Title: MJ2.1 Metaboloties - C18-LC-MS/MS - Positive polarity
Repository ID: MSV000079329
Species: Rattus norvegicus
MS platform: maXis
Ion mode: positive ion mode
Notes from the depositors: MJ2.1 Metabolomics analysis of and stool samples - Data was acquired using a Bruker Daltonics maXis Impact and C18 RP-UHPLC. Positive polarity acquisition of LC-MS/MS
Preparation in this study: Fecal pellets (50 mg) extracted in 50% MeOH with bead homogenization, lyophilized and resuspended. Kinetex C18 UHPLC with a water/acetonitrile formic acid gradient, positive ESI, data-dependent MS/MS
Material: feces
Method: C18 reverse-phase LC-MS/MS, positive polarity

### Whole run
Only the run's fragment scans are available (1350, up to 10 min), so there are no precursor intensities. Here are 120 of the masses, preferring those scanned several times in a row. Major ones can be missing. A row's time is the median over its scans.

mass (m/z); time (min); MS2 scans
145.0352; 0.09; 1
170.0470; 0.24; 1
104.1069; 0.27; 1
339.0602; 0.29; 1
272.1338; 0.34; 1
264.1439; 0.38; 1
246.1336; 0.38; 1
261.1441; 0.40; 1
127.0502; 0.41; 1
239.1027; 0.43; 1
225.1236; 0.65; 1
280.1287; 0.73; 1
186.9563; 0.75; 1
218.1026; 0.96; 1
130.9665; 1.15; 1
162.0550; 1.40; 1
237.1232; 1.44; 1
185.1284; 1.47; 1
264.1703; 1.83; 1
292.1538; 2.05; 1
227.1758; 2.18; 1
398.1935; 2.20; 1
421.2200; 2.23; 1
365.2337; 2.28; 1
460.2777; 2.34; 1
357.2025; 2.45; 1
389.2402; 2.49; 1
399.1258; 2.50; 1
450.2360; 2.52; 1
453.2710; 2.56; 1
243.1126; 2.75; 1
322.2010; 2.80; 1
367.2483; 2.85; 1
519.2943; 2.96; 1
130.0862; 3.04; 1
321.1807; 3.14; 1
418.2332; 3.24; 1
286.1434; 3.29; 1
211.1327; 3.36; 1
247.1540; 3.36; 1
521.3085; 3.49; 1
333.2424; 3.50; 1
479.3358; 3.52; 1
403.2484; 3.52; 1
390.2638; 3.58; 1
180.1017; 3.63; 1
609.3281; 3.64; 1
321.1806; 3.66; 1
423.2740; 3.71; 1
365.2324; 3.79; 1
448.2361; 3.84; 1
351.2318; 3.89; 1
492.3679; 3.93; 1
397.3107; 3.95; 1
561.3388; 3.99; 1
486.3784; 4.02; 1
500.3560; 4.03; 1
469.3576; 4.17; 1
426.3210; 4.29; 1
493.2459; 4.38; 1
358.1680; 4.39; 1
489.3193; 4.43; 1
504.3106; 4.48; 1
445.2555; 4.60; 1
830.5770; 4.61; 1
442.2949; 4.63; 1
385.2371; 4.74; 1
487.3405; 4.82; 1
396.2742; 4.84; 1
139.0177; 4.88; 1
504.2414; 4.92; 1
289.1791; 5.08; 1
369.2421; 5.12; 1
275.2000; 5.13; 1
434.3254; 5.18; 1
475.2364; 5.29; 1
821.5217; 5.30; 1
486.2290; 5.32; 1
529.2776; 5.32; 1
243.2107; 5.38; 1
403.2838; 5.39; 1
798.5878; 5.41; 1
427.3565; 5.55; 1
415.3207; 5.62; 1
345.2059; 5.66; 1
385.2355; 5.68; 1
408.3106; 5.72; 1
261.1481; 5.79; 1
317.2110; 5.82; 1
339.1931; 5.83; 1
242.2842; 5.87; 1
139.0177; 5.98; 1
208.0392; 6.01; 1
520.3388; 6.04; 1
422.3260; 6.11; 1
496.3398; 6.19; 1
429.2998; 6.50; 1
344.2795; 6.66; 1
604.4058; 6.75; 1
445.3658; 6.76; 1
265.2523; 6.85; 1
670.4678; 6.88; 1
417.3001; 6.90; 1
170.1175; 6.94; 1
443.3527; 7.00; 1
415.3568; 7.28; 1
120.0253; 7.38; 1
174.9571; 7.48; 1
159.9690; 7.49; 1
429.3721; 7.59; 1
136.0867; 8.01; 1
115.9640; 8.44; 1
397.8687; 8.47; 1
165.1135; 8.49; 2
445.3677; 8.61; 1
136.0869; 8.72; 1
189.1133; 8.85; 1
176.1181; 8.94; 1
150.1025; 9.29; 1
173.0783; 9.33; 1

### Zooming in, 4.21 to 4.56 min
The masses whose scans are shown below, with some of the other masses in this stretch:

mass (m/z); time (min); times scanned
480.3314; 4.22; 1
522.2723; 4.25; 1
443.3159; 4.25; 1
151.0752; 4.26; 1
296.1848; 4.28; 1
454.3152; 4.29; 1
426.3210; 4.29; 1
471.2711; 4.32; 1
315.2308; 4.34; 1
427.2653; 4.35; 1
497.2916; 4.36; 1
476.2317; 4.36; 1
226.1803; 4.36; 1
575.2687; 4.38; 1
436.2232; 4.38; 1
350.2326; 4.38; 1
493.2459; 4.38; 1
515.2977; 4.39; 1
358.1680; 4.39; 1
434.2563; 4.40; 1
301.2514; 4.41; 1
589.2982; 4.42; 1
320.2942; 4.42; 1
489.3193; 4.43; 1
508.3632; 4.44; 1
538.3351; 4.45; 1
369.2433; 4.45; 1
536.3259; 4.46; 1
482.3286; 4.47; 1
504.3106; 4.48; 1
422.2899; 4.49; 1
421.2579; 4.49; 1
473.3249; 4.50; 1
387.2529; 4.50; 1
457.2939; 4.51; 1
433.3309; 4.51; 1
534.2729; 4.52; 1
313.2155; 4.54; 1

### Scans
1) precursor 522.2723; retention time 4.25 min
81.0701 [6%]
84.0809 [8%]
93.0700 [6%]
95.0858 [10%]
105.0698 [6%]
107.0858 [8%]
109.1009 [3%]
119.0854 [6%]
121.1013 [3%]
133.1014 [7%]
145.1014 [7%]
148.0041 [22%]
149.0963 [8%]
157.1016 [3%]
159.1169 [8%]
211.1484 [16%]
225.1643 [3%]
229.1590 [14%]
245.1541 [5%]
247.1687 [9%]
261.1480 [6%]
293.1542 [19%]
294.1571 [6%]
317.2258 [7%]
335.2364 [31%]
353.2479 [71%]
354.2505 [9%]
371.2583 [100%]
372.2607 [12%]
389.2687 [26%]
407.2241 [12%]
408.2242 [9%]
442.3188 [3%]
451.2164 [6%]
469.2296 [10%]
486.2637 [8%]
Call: Ion formula C24H44NO9S+; adduct and structure open.

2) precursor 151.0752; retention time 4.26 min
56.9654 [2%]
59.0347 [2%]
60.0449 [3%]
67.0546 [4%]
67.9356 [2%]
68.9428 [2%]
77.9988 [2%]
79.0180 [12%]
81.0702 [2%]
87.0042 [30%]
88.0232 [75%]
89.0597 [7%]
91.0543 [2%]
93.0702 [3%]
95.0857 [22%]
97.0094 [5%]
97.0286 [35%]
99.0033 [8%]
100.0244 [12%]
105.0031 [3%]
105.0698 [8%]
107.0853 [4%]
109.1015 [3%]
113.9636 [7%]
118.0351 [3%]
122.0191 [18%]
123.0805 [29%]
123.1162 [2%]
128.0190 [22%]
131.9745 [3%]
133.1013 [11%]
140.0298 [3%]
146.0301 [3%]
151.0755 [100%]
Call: Ion formula C9H11O2+; adduct and structure open. This scan alone may not settle the call.

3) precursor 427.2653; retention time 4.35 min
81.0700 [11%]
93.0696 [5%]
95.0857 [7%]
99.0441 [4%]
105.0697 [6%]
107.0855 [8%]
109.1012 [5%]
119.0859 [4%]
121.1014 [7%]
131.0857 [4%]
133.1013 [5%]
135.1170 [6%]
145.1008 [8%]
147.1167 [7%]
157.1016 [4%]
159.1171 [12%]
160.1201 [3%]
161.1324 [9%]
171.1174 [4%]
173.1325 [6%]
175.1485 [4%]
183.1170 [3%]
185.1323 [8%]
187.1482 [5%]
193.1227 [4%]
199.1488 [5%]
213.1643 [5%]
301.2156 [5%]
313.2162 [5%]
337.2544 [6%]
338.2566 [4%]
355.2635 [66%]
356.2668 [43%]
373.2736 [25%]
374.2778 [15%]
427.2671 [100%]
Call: Small ions: 173.1325 C13H17+, 171.1174 C13H15+, 161.1324 C12H17+, 159.1171 C12H15+, 157.1016 C12H13+, 147.1167 C11H15+, 145.1008 C11H13+, 135.1170 C10H15+, 133.1013 C10H13+, 131.0857 C10H11+, 121.1014 C9H13+, 119.0859 C9H11+, 109.1012 C8H13+, 107.0855 C8H11+, 105.0697 C8H9+, 99.0441 C5H7O2+, 95.0857 C7H11+, 93.0696 C7H9+, 81.0700 C6H9+.

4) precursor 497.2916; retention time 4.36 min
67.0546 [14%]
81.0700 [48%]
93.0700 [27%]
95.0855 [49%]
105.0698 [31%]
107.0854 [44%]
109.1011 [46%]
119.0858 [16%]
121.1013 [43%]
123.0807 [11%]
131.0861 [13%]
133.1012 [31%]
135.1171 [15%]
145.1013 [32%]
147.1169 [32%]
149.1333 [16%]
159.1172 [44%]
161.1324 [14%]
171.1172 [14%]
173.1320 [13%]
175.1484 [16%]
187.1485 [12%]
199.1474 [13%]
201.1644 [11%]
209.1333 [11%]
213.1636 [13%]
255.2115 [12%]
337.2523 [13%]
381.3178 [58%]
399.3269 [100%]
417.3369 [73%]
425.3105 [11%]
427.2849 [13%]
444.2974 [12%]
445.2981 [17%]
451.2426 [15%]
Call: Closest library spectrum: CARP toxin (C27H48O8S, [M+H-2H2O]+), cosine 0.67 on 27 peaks; too weak to name it. Tentative formulas, best first: C27H45O6S+, score 0.44. Precursor loses SO3 to 417.3369. Small ions: 173.1320 C13H17+, 171.1172 C13H15+, 161.1324 C12H17+, 159.1172 C12H15+, 149.1333 C11H17+, 147.1169 C11H15+, 145.1013 C11H13+, 135.1171 C10H15+, 133.1012 C10H13+, 131.0861 C10H11+, 123.0807 C8H11O+, 121.1013 C9H13+, 119.0858 C9H11+, 109.1011 C8H13+, 107.0854 C8H11+, 105.0698 C8H9+, 95.0855 C7H11+, 93.0700 C7H9+, 81.0700 C6H9+, 67.0546 C5H7+.

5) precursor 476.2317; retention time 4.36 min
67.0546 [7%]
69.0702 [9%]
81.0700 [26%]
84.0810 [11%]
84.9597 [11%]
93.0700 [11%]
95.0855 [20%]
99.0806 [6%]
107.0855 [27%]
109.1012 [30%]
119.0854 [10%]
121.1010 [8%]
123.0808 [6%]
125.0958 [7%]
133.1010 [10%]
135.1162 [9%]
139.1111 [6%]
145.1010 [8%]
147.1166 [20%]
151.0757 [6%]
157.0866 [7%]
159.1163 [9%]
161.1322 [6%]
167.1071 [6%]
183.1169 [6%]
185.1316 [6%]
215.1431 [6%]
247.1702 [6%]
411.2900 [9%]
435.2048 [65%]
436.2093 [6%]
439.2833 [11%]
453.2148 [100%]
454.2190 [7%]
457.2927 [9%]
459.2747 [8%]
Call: Small ions: 161.1322 C12H17+, 159.1163 C12H15+, 157.0866 C8H13O3+, 147.1166 C11H15+, 145.1010 C11H13+, 135.1162 C10H15+, 133.1010 C10H13+, 123.0808 C8H11O+, 121.1010 C9H13+, 119.0854 C9H11+, 109.1012 C8H13+, 107.0855 C8H11+, 99.0806 C6H11O+, 95.0855 C7H11+, 93.0700 C7H9+, 84.0810 C5H10N+, 81.0700 C6H9+, 69.0702 C5H9+, 67.0546 C5H7+.

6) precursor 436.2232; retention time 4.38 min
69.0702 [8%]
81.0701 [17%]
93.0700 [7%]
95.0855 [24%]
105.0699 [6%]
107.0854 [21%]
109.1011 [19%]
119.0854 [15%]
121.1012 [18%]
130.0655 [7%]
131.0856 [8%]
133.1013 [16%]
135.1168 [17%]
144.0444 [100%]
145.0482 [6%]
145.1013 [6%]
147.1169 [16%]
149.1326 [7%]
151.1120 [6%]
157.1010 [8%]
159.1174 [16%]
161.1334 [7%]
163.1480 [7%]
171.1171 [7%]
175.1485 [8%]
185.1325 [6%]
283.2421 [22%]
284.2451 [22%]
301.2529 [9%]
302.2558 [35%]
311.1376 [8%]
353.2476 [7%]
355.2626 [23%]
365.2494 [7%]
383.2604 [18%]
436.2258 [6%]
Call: Small ions: 171.1171 C13H15+, 163.1480 C12H19+, 161.1334 C12H17+, 159.1174 C12H15+, 157.1010 C12H13+, 151.1120 C10H15O+, 149.1326 C11H17+, 147.1169 C11H15+, 145.1013 C11H13+, 135.1168 C10H15+, 133.1013 C10H13+, 131.0856 C10H11+, 130.0655 C9H8N+, 121.1012 C9H13+, 119.0854 C9H11+, 109.1011 C8H13+, 107.0854 C8H11+, 105.0699 C8H9+, 95.0855 C7H11+, 93.0700 C7H9+, 81.0701 C6H9+, 69.0702 C5H9+.

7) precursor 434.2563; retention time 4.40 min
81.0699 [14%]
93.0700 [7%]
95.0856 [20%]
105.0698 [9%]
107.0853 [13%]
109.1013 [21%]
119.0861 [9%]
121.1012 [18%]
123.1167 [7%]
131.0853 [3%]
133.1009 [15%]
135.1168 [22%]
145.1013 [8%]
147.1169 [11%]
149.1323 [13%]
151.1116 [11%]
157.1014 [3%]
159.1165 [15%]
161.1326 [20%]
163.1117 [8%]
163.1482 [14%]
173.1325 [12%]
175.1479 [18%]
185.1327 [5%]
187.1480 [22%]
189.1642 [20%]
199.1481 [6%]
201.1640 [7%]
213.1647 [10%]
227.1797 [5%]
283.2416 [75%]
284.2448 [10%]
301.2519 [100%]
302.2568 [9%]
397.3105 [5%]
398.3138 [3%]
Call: Tentative formulas, best first: C24H37ClN3O2+, score 0.09. Small ions: 173.1325 C13H17+, 163.1482 C12H19+, 161.1326 C12H17+, 159.1165 C12H15+, 149.1323 C11H17+, 147.1169 C11H15+, 145.1013 C11H13+, 135.1168 C10H15+, 133.1009 C10H13+, 123.1167 C9H15+, 121.1012 C9H13+, 119.0861 C9H11+, 109.1013 C8H13+, 107.0853 C8H11+, 105.0698 C8H9+, 95.0856 C7H11+, 93.0700 C7H9+, 81.0699 C6H9+.

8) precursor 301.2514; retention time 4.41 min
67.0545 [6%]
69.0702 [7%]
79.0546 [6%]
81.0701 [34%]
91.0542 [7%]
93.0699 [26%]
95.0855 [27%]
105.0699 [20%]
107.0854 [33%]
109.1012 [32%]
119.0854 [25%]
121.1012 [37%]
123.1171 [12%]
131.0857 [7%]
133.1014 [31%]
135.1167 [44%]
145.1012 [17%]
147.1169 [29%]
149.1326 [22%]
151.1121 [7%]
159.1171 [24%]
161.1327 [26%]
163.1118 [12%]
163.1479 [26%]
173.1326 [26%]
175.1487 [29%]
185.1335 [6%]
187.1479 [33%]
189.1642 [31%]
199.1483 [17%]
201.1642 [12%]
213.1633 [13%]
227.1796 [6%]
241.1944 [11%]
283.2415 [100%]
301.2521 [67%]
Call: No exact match. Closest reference: Androsterone, CC12CCC3C(CCC4CC(O)CCC43C)C1CCC2=O ([M+H-H2O]+ 273.2213), shifted by +28.0313 (+C2H4). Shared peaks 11, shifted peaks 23. That gives C21H33O+. Treat the relationship as a lead only.
Peaks: 67.0545 = C5H7+; 69.0702 = C5H9+; 79.0546 = C6H7+; 81.0701 = C6H9+; 91.0542 = C7H7+; 93.0699 = C7H9+; 95.0855 = C7H11+; 105.0699 = C8H9+; 107.0854 = C8H11+; 109.1012 = C8H13+; 119.0854 = C9H11+; 121.1012 = C9H13+; 123.1171 = C9H15+; 131.0857 = C10H11+; 133.1014 = C10H13+; 135.1167 = C10H15+; 145.1012 = C11H13+; 147.1169 = C11H15+; 149.1326 = C11H17+; 151.1121 = C10H15O+; 159.1171 = C12H15+; 161.1327 = C12H17+; 163.1118 = C11H15O+; 163.1479 = C12H19+; 173.1326 = C13H17+; 175.1487 = C13H19+; 185.1335 = C14H17+; 187.1479 = C14H19+; 189.1642 = C14H21+; 199.1483 = C15H19+; 201.1642 = C15H21+; 213.1633 = C16H21+ (loss of C5H12O); 227.1796 = C17H23+ (loss of C4H10O); 241.1944 = C18H25+ (loss of C3H8O); 283.2415 = C21H31+ (loss of H2O); 301.2521 = C21H33O+ precursor

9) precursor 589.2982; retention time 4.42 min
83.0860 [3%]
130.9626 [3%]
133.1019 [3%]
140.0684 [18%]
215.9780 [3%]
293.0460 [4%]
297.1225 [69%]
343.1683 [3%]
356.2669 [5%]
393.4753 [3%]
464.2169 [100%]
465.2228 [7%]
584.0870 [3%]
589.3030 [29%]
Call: Likely formula C33H40N4O6 ([M+H]+, ion C33H41N4O6+). Class: Tetrapyrroles and derivatives.
Ranked candidates for C33H40N4O6 [M+H]+: C=CC1=C(C)C(C=c2[nH]c(=Cc3[nH]c(CC4NC(=O)C(C)C4CC)c(C)c3CCC(=O)O)c(CCC(=O)O)c2C)=NC1=O 44%; something else 56%
Peaks: 140.0684 = C5H8N4O+•; 297.1225 = C17H17N2O3+; 464.2169 = C26H30N3O5+; 589.3030 = C33H41N4O6+ precursor

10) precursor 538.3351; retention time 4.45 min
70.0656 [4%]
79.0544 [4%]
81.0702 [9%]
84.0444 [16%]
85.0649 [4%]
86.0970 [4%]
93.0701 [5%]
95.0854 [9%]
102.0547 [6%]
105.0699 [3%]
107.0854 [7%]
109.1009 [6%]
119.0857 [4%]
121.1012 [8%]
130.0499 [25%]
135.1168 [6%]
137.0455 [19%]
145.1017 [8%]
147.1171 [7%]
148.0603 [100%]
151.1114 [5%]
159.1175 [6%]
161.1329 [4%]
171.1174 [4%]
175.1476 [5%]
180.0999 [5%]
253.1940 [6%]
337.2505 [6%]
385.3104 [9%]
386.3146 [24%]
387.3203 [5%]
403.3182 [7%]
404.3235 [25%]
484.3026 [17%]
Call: Likely formula C29H47NO8 ([M+H]+, ion C29H48NO8+).
Peaks: 81.0702 = C6H9+; 84.0444 = C4H6NO+; 85.0649 = C5H9O+; 93.0701 = C7H9+; 95.0854 = C7H11+; 102.0547 = C4H8NO2+; 107.0854 = C8H11+; 109.1009 = C8H13+; 119.0857 = C9H11+; 121.1012 = C9H13+; 130.0499 = C5H8NO3+; 135.1168 = C10H15+; 137.0455 = C4H9O5+; 145.1017 = C11H13+; 147.1171 = C11H15+; 148.0603 = C5H10NO4+; 151.1114 = C10H15O+; 159.1175 = C12H15+; 171.1174 = C13H15+; 175.1476 = C13H19+; 253.1940 = C19H25+; 385.3104 = C26H41O2+; 484.3026 = C26H44O8+•

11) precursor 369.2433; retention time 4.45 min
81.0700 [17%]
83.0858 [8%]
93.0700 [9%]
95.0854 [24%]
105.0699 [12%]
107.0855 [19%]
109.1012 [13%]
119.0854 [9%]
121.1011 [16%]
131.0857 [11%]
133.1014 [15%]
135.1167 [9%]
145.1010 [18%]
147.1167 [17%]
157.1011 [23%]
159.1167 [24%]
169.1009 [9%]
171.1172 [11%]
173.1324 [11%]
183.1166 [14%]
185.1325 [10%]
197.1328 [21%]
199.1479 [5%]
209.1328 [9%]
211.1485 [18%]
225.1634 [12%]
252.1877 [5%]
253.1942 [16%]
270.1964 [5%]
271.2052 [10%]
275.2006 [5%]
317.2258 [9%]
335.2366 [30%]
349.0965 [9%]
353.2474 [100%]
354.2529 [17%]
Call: Ion formula probably C24H33O3+. Another ion of the same compound would help confirm this.
Peaks: 81.0700 = C6H9+; 83.0858 = C6H11+; 93.0700 = C7H9+; 95.0854 = C7H11+; 105.0699 = C8H9+; 107.0855 = C8H11+; 109.1012 = C8H13+; 119.0854 = C9H11+; 121.1011 = C9H13+; 131.0857 = C10H11+; 133.1014 = C10H13+; 135.1167 = C10H15+; 145.1010 = C11H13+; 147.1167 = C11H15+; 157.1011 = C12H13+; 159.1167 = C12H15+; 169.1009 = C13H13+; 171.1172 = C13H15+; 173.1324 = C13H17+; 183.1166 = C14H15+; 185.1325 = C14H17+; 197.1328 = C15H17+; 199.1479 = C15H19+; 209.1328 = C16H17+; 211.1485 = C16H19+; 225.1634 = C17H21+; 253.1942 = C19H25+; 271.2052 = C19H27O+ (loss of C5H6O2); 275.2006 = C18H27O2+ (loss of C6H6O)

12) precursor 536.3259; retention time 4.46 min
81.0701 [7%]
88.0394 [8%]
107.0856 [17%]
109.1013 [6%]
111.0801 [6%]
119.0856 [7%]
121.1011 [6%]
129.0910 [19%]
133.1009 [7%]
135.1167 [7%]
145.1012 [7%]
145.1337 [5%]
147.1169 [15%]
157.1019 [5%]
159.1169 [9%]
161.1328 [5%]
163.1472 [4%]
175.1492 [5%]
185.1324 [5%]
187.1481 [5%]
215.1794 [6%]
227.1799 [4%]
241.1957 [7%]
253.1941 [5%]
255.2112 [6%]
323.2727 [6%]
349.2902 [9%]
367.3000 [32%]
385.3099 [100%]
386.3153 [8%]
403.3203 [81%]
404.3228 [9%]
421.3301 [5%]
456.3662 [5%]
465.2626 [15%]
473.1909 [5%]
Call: Ion formula probably C26H50NO8S+.

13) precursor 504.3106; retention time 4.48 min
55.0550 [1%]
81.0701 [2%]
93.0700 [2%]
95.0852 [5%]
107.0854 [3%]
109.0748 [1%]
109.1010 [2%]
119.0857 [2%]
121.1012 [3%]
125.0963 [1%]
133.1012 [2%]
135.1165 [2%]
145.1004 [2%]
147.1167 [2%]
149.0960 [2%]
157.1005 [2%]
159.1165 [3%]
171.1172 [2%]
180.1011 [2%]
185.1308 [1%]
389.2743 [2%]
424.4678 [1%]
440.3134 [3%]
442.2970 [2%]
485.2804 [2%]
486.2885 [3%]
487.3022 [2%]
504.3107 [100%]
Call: Likely formula C27H47NO4S ([M+Na]+, ion C27H47NNaO4S+). Class: Steroids and steroid derivatives. Another ion of the same compound would help confirm this.
Peaks: 55.0550 = C4H7+; 81.0701 = C6H9+; 93.0700 = C7H9+; 95.0852 = C7H11+; 107.0854 = C8H11+; 109.1010 = C8H13+; 119.0857 = C9H11+; 121.1012 = C9H13+; 125.0963 = C8H13O+; 133.1012 = C10H13+; 135.1165 = C10H15+; 145.1004 = C11H13+; 147.1167 = C11H15+; 149.0960 = C10H13O+; 157.1005 = C12H13+; 159.1165 = C12H15+; 171.1172 = C13H15+; 180.1011 = C10H14NO2+; 440.3134 = C26H43NNaO3+ (loss of CH4OS); 504.3107 = C27H47NNaO4S+ precursor

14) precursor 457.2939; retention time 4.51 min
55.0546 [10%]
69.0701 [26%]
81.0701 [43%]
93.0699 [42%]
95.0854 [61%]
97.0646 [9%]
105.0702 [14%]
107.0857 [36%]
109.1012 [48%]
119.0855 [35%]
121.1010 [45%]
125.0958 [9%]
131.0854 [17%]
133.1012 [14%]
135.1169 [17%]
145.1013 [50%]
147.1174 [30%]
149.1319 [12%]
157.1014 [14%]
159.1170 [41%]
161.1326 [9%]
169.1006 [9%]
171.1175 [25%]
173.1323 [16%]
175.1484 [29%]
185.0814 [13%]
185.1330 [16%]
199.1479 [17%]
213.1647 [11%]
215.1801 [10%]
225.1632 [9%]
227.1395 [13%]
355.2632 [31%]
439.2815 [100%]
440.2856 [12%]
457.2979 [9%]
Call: Ion formula probably C28H41O5+. This scan alone may not settle the call.
Peaks: 55.0546 = C4H7+; 69.0701 = C5H9+; 81.0701 = C6H9+; 93.0699 = C7H9+; 95.0854 = C7H11+; 97.0646 = C6H9O+; 105.0702 = C8H9+; 107.0857 = C8H11+; 109.1012 = C8H13+; 119.0855 = C9H11+; 121.1010 = C9H13+; 125.0958 = C8H13O+; 131.0854 = C10H11+; 133.1012 = C10H13+; 135.1169 = C10H15+; 145.1013 = C11H13+; 147.1174 = C11H15+; 149.1319 = C11H17+; 157.1014 = C12H13+; 159.1170 = C12H15+; 161.1326 = C12H17+; 169.1006 = C13H13+; 171.1175 = C13H15+; 173.1323 = C13H17+; 175.1484 = C13H19+; 185.0814 = C9H13O4+; 185.1330 = C14H17+; 199.1479 = C15H19+; 213.1647 = C16H21+; 215.1801 = C16H23+; 225.1632 = C17H21+; 355.2632 = C24H35O2+; 457.2979 = C28H41O5+ precursor

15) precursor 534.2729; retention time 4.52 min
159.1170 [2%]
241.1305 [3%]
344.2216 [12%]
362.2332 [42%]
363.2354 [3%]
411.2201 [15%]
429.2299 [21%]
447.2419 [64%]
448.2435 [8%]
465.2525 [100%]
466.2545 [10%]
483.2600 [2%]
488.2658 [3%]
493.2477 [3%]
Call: Tentative formulas, best first: C25H44NO9S+, score 0.62. If right, neutral C25H43NO9S, [M+H]+. Under C25H44NO9S+: peaks explained: 465.2525 C22H41O8S+, 447.2419 C22H39O7S+, 429.2299 C22H37O6S+, 411.2201 C22H35O5S+, 362.2332 C21H32NO4+.

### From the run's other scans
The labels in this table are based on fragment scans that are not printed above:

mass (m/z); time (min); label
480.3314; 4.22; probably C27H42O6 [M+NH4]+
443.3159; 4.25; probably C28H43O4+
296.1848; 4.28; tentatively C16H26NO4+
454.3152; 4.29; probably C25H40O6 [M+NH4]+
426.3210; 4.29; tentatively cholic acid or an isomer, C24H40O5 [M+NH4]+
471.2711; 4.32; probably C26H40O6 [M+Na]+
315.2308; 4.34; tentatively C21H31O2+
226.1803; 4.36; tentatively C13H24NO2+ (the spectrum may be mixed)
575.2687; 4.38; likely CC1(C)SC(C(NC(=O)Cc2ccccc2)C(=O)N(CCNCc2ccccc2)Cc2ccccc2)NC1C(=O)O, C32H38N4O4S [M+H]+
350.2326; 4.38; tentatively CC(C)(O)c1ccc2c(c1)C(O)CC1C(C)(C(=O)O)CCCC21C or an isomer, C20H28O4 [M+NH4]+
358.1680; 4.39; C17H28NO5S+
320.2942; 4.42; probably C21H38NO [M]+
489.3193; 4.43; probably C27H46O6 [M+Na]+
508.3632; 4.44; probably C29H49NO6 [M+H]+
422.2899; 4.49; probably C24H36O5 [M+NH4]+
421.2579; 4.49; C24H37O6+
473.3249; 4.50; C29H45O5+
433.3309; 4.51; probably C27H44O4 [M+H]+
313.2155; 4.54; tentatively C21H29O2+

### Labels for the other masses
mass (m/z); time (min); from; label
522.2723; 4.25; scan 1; probably C24H44NO9S+
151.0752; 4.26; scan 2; probably C9H11O2+
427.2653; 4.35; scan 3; unlabelled
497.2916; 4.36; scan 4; unlabelled
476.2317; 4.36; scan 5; unlabelled
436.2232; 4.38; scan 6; unlabelled
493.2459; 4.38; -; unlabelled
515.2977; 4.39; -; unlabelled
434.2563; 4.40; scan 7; unlabelled
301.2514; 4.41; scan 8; C21H33O+
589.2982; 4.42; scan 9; probably C33H40N4O6 [M+H]+
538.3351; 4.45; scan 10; probably C29H47NO8 [M+H]+
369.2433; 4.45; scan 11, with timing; probably [M+H-2H2O]+ of the molecule that gives 422.2899 (C24H36O5)
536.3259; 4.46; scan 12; tentatively C26H50NO8S+
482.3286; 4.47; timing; probably [M+H]+ of the molecule that gives 504.3106 (C27H47NO4S)
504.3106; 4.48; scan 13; probably C27H47NO4S [M+Na]+
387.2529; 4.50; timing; probably [M+H-H2O]+ of the molecule that gives 422.2899 (C24H36O5)
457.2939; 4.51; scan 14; tentatively C28H41O5+
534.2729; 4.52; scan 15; unlabelled

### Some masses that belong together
- At 4.48 min, 2 masses probably come from one molecule, C27H47NO4S: 504.3106 [M+Na]+ and 482.3286 [M+H]+.
- At 4.49 min, 3 masses probably come from one molecule, C24H36O5: 422.2899 [M+NH4]+, 387.2529 [M+H-H2O]+ and 369.2433 [M+H-2H2O]+.